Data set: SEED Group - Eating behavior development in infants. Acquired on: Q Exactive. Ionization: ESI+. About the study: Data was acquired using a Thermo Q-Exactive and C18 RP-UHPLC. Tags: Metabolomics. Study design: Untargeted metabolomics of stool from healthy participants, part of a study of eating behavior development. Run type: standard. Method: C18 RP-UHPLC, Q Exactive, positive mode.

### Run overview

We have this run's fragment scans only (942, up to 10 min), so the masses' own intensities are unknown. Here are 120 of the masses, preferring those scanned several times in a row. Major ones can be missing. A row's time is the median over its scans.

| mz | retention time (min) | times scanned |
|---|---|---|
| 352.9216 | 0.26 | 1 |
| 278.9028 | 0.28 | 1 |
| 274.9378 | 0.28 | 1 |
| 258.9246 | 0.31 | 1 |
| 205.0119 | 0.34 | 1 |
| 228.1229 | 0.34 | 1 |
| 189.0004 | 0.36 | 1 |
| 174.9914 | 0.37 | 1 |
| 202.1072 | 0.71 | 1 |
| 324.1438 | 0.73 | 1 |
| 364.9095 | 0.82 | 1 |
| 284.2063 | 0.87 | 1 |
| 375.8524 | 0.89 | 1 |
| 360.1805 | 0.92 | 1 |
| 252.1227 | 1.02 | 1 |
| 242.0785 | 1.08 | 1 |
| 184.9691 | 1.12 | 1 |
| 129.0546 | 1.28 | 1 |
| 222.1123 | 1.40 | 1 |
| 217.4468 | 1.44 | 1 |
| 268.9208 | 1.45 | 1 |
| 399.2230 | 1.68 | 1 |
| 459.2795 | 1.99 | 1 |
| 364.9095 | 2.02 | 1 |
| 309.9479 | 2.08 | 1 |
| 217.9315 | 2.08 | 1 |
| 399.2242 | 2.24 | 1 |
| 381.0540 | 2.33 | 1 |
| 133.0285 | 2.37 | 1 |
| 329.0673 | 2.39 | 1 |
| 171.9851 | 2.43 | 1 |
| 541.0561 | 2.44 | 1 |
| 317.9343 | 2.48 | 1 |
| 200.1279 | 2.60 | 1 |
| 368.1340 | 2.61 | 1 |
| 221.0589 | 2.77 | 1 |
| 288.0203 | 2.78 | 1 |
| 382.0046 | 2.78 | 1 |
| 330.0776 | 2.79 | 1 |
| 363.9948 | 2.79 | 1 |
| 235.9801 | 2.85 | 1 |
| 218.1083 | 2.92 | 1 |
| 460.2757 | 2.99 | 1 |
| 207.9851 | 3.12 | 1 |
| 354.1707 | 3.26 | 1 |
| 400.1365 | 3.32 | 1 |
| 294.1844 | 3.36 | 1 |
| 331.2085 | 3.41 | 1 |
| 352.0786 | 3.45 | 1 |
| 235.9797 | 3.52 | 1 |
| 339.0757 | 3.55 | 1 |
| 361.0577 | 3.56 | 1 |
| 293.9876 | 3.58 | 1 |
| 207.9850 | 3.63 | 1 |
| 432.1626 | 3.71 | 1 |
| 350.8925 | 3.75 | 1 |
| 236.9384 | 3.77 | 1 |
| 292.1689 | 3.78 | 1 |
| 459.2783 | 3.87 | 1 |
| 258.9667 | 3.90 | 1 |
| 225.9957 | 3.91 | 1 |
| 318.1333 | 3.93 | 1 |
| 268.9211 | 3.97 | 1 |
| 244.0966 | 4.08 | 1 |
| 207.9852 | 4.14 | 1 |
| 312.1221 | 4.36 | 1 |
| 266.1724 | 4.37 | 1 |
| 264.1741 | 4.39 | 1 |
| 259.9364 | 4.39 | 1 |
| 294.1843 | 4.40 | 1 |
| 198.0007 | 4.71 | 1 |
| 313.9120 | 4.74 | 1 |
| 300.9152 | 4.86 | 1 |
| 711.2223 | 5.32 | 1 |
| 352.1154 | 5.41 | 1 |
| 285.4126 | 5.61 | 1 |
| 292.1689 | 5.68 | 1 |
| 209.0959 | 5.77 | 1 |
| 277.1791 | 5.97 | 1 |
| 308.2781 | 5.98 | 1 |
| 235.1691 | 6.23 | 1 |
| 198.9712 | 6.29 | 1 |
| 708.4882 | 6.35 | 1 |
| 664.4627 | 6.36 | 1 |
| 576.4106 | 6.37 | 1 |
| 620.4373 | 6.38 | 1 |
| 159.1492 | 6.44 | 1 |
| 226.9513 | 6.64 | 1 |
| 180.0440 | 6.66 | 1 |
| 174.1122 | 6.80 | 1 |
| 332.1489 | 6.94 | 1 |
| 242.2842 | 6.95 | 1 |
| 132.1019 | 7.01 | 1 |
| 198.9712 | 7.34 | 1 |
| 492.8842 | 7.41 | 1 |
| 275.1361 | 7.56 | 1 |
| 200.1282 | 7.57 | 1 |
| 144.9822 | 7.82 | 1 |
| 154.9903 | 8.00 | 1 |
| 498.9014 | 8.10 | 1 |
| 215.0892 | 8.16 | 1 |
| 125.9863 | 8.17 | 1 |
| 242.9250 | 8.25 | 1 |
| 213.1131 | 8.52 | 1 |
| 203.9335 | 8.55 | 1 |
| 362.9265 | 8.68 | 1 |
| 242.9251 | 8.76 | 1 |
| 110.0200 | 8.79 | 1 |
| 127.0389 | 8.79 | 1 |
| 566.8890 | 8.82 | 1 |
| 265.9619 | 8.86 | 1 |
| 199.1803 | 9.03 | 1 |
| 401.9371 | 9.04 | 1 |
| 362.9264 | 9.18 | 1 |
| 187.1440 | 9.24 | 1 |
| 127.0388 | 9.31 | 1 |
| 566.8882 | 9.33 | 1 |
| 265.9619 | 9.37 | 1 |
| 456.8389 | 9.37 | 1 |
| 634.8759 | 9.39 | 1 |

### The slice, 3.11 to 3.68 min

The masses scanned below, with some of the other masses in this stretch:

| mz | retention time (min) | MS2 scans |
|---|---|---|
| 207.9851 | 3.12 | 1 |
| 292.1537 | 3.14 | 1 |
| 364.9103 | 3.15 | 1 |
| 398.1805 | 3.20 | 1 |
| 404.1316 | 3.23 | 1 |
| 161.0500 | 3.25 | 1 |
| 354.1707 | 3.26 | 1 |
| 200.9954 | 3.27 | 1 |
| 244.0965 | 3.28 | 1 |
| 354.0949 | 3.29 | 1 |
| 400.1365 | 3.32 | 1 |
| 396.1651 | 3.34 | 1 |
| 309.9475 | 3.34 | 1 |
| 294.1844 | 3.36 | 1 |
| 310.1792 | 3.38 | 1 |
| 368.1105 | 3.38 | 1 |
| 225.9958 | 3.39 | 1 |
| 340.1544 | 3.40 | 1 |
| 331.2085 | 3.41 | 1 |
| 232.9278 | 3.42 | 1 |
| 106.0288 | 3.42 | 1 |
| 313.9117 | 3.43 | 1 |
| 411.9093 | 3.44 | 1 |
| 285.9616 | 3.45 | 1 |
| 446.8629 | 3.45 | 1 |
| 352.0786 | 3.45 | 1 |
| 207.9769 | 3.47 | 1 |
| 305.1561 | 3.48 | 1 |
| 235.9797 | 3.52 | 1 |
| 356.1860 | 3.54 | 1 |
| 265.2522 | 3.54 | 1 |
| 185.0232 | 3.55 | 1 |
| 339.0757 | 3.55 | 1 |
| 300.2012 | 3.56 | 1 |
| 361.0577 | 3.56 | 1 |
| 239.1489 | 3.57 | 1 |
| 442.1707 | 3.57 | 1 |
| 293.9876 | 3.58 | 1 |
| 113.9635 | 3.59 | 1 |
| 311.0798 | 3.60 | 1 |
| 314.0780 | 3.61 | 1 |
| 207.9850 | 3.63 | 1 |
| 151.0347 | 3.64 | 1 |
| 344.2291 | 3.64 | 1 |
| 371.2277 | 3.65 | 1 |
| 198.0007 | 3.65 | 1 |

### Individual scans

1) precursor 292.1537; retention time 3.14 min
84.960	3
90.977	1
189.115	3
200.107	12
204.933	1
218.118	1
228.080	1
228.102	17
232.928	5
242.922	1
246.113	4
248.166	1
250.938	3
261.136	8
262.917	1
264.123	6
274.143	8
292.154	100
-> Ion C16H22NO4+, likely [M+H]+ of C16H21NO4; structure open. (p = 0.92).
Fragment ions:
189.115 C12H15NO+•
200.107 C13H14NO+
218.118 C13H16NO2+
228.102 C14H14NO2+
246.113 C14H16NO3+
261.136 C15H19NO3+•
264.123 C14H18NO4+
274.143 C16H20NO3+
292.154 C16H22NO4+ (precursor)

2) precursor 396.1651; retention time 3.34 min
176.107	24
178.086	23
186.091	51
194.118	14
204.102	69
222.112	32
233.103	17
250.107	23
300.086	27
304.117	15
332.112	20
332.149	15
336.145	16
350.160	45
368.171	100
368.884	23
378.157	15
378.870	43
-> Ion C19H26NO8+, likely [M+H]+ of C19H25NO8; structure open. (p = 0.86).
Fragment ions:
176.107 C11H14NO+
178.086 C10H12NO2+
186.091 C12H12NO+
194.118 C11H16NO2+
204.102 C12H14NO2+
222.112 C12H16NO3+
233.103 C10H17O6+
250.107 C13H16NO4+
300.086 C16H14NO5+
304.117 C16H18NO5+
332.112 C17H18NO6+
332.149 C18H22NO5+
336.145 C17H22NO6+
350.160 C18H24NO6+
368.171 C18H26NO7+

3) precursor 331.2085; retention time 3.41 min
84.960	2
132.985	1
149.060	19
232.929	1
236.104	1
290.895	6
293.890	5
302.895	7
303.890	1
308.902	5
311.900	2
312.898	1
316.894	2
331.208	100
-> The ion is C15H32NaO6+. Another ion of the same compound would help confirm this.

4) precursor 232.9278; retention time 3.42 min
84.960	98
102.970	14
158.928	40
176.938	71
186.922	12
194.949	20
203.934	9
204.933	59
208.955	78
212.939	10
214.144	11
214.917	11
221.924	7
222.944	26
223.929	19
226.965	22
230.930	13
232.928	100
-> Likely inorganic or metal-containing ion. (p = 0.80)

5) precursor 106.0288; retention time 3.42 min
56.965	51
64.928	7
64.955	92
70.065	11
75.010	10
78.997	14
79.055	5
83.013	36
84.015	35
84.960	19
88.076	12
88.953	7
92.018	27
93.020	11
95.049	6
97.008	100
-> No confident match or formula.

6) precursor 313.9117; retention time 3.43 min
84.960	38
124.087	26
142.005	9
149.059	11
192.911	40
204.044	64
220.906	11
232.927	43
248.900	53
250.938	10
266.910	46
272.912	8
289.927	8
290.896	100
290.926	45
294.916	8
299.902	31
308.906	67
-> Likely inorganic or metal-containing ion. (p = 0.80)

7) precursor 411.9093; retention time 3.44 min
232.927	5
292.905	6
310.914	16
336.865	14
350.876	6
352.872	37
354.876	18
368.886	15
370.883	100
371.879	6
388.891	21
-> Likely inorganic or metal-containing ion. (p = 0.80)

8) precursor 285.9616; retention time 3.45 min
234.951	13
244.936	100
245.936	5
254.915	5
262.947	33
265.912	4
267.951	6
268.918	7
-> Likely inorganic or metal-containing ion. (p = 0.80)

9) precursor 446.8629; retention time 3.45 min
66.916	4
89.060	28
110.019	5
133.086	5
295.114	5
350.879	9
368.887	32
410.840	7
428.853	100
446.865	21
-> Likely inorganic or metal-containing ion. (p = 0.80)

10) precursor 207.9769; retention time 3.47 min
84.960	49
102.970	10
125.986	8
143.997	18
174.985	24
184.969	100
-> Likely inorganic or metal-containing ion. (p = 0.80)

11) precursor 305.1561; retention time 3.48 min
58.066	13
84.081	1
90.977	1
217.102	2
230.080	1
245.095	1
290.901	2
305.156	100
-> Best ion formula, uncertain: C12H26NaO7+. Another ion of the same compound would help confirm this.

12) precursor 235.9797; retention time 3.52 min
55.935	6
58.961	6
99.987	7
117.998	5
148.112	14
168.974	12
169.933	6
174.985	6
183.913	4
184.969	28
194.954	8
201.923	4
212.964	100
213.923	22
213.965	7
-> Likely inorganic or metal-containing ion. (p = 0.80)

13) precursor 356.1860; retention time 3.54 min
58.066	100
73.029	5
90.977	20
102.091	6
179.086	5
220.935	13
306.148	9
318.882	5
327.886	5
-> Best ion formula, uncertain: C21H26NO4+. This scan alone may not settle the call. (p = 0.75).
Fragment ions:
58.066 C3H8N+
73.029 C3H5O2+
102.091 C5H12NO+
179.086 C14H11+
306.148 C20H20NO2+

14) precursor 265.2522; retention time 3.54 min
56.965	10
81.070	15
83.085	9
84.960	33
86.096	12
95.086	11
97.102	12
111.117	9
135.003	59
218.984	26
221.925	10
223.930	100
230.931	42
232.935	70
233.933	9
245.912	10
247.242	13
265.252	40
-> Precursor loses H2O to 247.242. Fragments with one fitting formula: 111.117 C8H15+, 97.102 C7H13+, 95.086 C7H11+, 83.085 C6H11+, 81.070 C6H9+.

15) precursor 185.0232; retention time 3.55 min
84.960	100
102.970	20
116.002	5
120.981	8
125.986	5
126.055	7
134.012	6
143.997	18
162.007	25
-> Likely calcium adduct ion: CaC5H9N2O3+. (p = 0.93)

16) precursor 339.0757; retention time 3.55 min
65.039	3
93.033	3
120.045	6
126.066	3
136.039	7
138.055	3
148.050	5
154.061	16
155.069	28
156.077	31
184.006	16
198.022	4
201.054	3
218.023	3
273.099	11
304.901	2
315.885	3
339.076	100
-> Ion C13H15N4O5S+, likely [M+H]+ of C13H14N4O5S; structure open. (p = 1.00).
Structure candidates for C13H14N4O5S [M+H]+, most likely first:
0.49 COc1cc(NS(=O)(=O)c2ccc(NC=O)cc2)nc(OC)n1
0.06 COc1cc(OC)nc(NS(=O)(=O)c2ccc(NC=O)cc2)n1 (in silico)
0.45 other
Fragment ions:
65.039 C5H5+
93.033 C6H5O+
120.045 C7H6NO+
126.066 C5H8N3O+
136.039 C7H6NO2+
138.055 C7H8NO2+
148.050 C7H6N3O+
154.061 C6H8N3O2+
155.069 C6H9N3O2+•
156.077 C6H10N3O2+
184.006 C7H6NO3S+
198.022 C8H8NO3S+
218.023 C6H8N3O4S+
273.099 C13H13N4O3+
339.076 C13H15N4O5S+ (precursor)

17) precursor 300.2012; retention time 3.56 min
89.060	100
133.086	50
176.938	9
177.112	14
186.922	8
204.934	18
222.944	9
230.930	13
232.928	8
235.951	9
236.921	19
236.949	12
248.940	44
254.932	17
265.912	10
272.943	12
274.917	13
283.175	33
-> Likely Hexaethylene glycol, OCCOCCOCCOCCOCCOCCO (C12H26O7, [M+NH4]+). (p = 0.81).
Structure candidates for C12H26O7 [M+NH4]+, most likely first:
0.81 Hexaethylene glycol, OCCOCCOCCOCCOCCOCCO
0.19 other
Fragment ions:
89.060 C4H9O2+ from *CCOCCO
133.086 C6H13O3+ from *CCOCCOCCO
283.175 C12H27O7+

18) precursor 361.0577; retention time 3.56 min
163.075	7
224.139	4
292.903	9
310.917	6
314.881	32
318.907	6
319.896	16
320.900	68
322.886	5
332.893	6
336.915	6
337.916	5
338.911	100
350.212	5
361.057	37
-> Elutes with scan 16, and together they fit one molecule, C13H14N4O5S, as [M+H]+ there and [M+Na]+ here. That would make the ion C13H14N4NaO5S+.

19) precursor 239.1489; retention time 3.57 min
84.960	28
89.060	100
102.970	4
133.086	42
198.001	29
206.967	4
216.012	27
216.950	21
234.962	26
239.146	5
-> Likely pentaethylene glycol, OCCOCCOCCOCCOCCO (C10H22O6, [M+H]+). (p = 0.87). Class: Organooxygen compounds.
Structure candidates for C10H22O6 [M+H]+, most likely first:
0.87 pentaethylene glycol, OCCOCCOCCOCCOCCO
0.13 other
Fragment ions:
89.060 C4H9O2+ from *CCOCCO
133.086 C6H13O3+ from *CCOCCOCCO
239.146 C10H23O6+ (precursor)

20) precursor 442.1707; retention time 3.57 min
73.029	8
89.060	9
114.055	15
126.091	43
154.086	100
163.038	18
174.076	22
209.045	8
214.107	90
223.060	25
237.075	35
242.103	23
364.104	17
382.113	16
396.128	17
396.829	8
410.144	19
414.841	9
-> Precursor loses CH4O to 410.144, C2H6O to 396.128. Candidate ion formulas, none certain: C20H28NO10+, score 0.77. Assuming C20H28NO10+: fragments: 410.144 C19H24NO9+, 396.128 C18H22NO9+, 382.113 C17H20NO9+, 364.104 C17H18NO8+, 242.103 C11H16NO5+, 237.075 C12H13O5+, 223.060 C11H11O5+, 214.107 C10H16NO4+, 209.045 C10H9O5+, 174.076 C7H12NO4+, 163.038 C9H7O3+, 154.086 C8H12NO2+, 89.060 C4H9O2+, 73.029 C3H5O2+.

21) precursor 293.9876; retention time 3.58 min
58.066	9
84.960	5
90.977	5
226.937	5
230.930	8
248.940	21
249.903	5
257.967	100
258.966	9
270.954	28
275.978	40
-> Likely inorganic or metal-containing ion. (p = 0.80)

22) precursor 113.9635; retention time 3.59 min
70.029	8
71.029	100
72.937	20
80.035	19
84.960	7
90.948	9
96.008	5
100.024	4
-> No confident match or formula.

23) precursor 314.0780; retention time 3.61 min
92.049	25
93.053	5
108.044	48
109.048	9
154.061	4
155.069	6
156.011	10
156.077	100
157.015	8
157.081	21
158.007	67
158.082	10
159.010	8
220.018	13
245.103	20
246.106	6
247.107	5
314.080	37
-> Fragments with one fitting formula: 108.044 C6H6NO+, 92.049 C6H6N+.

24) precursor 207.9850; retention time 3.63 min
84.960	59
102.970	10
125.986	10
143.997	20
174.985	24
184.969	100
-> Likely inorganic or metal-containing ion. (p = 0.80)

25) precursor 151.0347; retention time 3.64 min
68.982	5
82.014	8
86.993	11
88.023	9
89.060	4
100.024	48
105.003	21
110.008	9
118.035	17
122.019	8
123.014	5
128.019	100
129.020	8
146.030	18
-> Likely magnesium adduct ion: MgC5H7N2O2+. This scan alone may not settle the call. (p = 0.74)

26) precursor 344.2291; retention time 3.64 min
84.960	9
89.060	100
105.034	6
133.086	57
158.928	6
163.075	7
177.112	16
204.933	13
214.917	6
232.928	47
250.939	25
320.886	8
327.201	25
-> Likely heptaethylene glycol, OCCOCCOCCOCCOCCOCCOCCO (C14H30O8, [M+NH4]+). (p = 0.90). Class: Organooxygen compounds.
Structure candidates for C14H30O8 [M+NH4]+, most likely first:
0.90 heptaethylene glycol, OCCOCCOCCOCCOCCOCCOCCO
0.10 other
Fragment ions:
89.060 C4H9O2+ from *CCOCCO
105.034 C7H5O+
133.086 C6H13O3+ from *CCOCCOCCO
163.075 C10H11O2+
177.112 C8H17O4+ from *CCOCCOCCOCCO
327.201 C14H31O8+

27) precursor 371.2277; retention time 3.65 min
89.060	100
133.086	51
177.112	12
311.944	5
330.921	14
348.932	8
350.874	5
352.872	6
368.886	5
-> Likely Octaethylene glycol, OCCOCCOCCOCCOCCOCCOCCOCCO (C16H34O9, [M+H]+). (p = 0.89).
Structure candidates for C16H34O9 [M+H]+, most likely first:
0.89 Octaethylene glycol, OCCOCCOCCOCCOCCOCCOCCOCCO
0.11 other
Fragment ions:
89.060 C4H9O2+ from *CCOCCO
133.086 C6H13O3+ from *CCOCCOCCO
177.112 C8H17O4+ from *CCOCCOCCOCCO

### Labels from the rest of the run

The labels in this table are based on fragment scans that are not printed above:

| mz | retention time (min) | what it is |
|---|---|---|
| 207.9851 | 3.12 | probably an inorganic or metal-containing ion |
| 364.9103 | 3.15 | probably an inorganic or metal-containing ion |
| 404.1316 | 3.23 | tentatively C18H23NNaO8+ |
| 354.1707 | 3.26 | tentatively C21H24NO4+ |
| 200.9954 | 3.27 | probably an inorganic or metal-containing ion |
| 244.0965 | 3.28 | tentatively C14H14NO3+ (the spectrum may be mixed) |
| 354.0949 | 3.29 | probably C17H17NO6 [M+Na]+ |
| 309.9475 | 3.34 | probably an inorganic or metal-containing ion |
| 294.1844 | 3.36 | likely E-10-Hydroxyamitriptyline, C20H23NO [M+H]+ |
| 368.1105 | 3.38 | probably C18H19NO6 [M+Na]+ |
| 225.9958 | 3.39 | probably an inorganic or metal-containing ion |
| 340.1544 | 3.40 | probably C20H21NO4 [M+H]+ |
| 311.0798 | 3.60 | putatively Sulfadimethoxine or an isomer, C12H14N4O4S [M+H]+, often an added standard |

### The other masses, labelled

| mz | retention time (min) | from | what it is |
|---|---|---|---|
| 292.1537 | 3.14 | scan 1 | probably C16H21NO4 [M+H]+ |
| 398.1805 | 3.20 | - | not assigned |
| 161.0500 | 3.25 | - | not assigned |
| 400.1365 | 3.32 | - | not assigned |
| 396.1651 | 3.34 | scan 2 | probably C19H25NO8 [M+H]+ |
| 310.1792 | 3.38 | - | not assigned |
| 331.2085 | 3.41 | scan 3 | probably C15H32NaO6+ |
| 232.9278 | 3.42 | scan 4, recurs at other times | probably an inorganic or metal-containing ion (perhaps background, or a peak's tail) |
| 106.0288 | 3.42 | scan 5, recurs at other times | not assigned (perhaps background, or a peak's tail) |
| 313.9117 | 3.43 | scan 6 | probably an inorganic or metal-containing ion |
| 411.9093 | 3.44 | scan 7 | probably an inorganic or metal-containing ion |
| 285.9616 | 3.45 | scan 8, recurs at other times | probably an inorganic or metal-containing ion (perhaps background, or a peak's tail) |
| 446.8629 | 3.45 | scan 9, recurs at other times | probably an inorganic or metal-containing ion (perhaps background, or a peak's tail) |
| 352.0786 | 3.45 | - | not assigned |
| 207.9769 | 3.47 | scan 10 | probably an inorganic or metal-containing ion |
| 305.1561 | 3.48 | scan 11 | tentatively C12H26NaO7+ |
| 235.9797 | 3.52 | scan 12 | probably an inorganic or metal-containing ion |
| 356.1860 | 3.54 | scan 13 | tentatively C21H26NO4+ |
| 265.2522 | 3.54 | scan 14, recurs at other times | not assigned (perhaps background, or a peak's tail) |
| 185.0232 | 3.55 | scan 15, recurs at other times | probably a calcium adduct ion (perhaps background, or a peak's tail) |
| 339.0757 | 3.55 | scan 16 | probably C13H14N4O5S [M+H]+ |
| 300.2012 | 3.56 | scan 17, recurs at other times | likely Hexaethylene glycol, C12H26O7 [M+NH4]+, usually a lab contaminant (perhaps background, or a peak's tail) |
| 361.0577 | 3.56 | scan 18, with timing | probably [M+Na]+ of the molecule that gives 339.0757 (C13H14N4O5S) |
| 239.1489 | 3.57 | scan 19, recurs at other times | likely pentaethylene glycol, C10H22O6 [M+H]+, usually a lab contaminant (perhaps background, or a peak's tail) |
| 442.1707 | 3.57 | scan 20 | not assigned |
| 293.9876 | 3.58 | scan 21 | probably an inorganic or metal-containing ion |
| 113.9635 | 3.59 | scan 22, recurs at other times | not assigned (perhaps background, or a peak's tail) |
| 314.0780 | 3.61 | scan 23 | not assigned |
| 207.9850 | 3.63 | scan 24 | probably an inorganic or metal-containing ion |
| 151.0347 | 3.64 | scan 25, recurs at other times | probably a magnesium adduct ion (perhaps background, or a peak's tail) |
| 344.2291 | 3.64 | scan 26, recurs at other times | likely heptaethylene glycol, C14H30O8 [M+NH4]+, usually a lab contaminant (perhaps background, or a peak's tail) |
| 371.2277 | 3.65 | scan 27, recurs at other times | likely Octaethylene glycol, C16H34O9 [M+H]+, usually a lab contaminant (perhaps background, or a peak's tail) |
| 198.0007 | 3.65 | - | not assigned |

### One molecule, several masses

- At 3.55 min, 2 masses probably come from one molecule, C13H14N4O5S: 339.0757 [M+H]+ and 361.0577 [M+Na]+.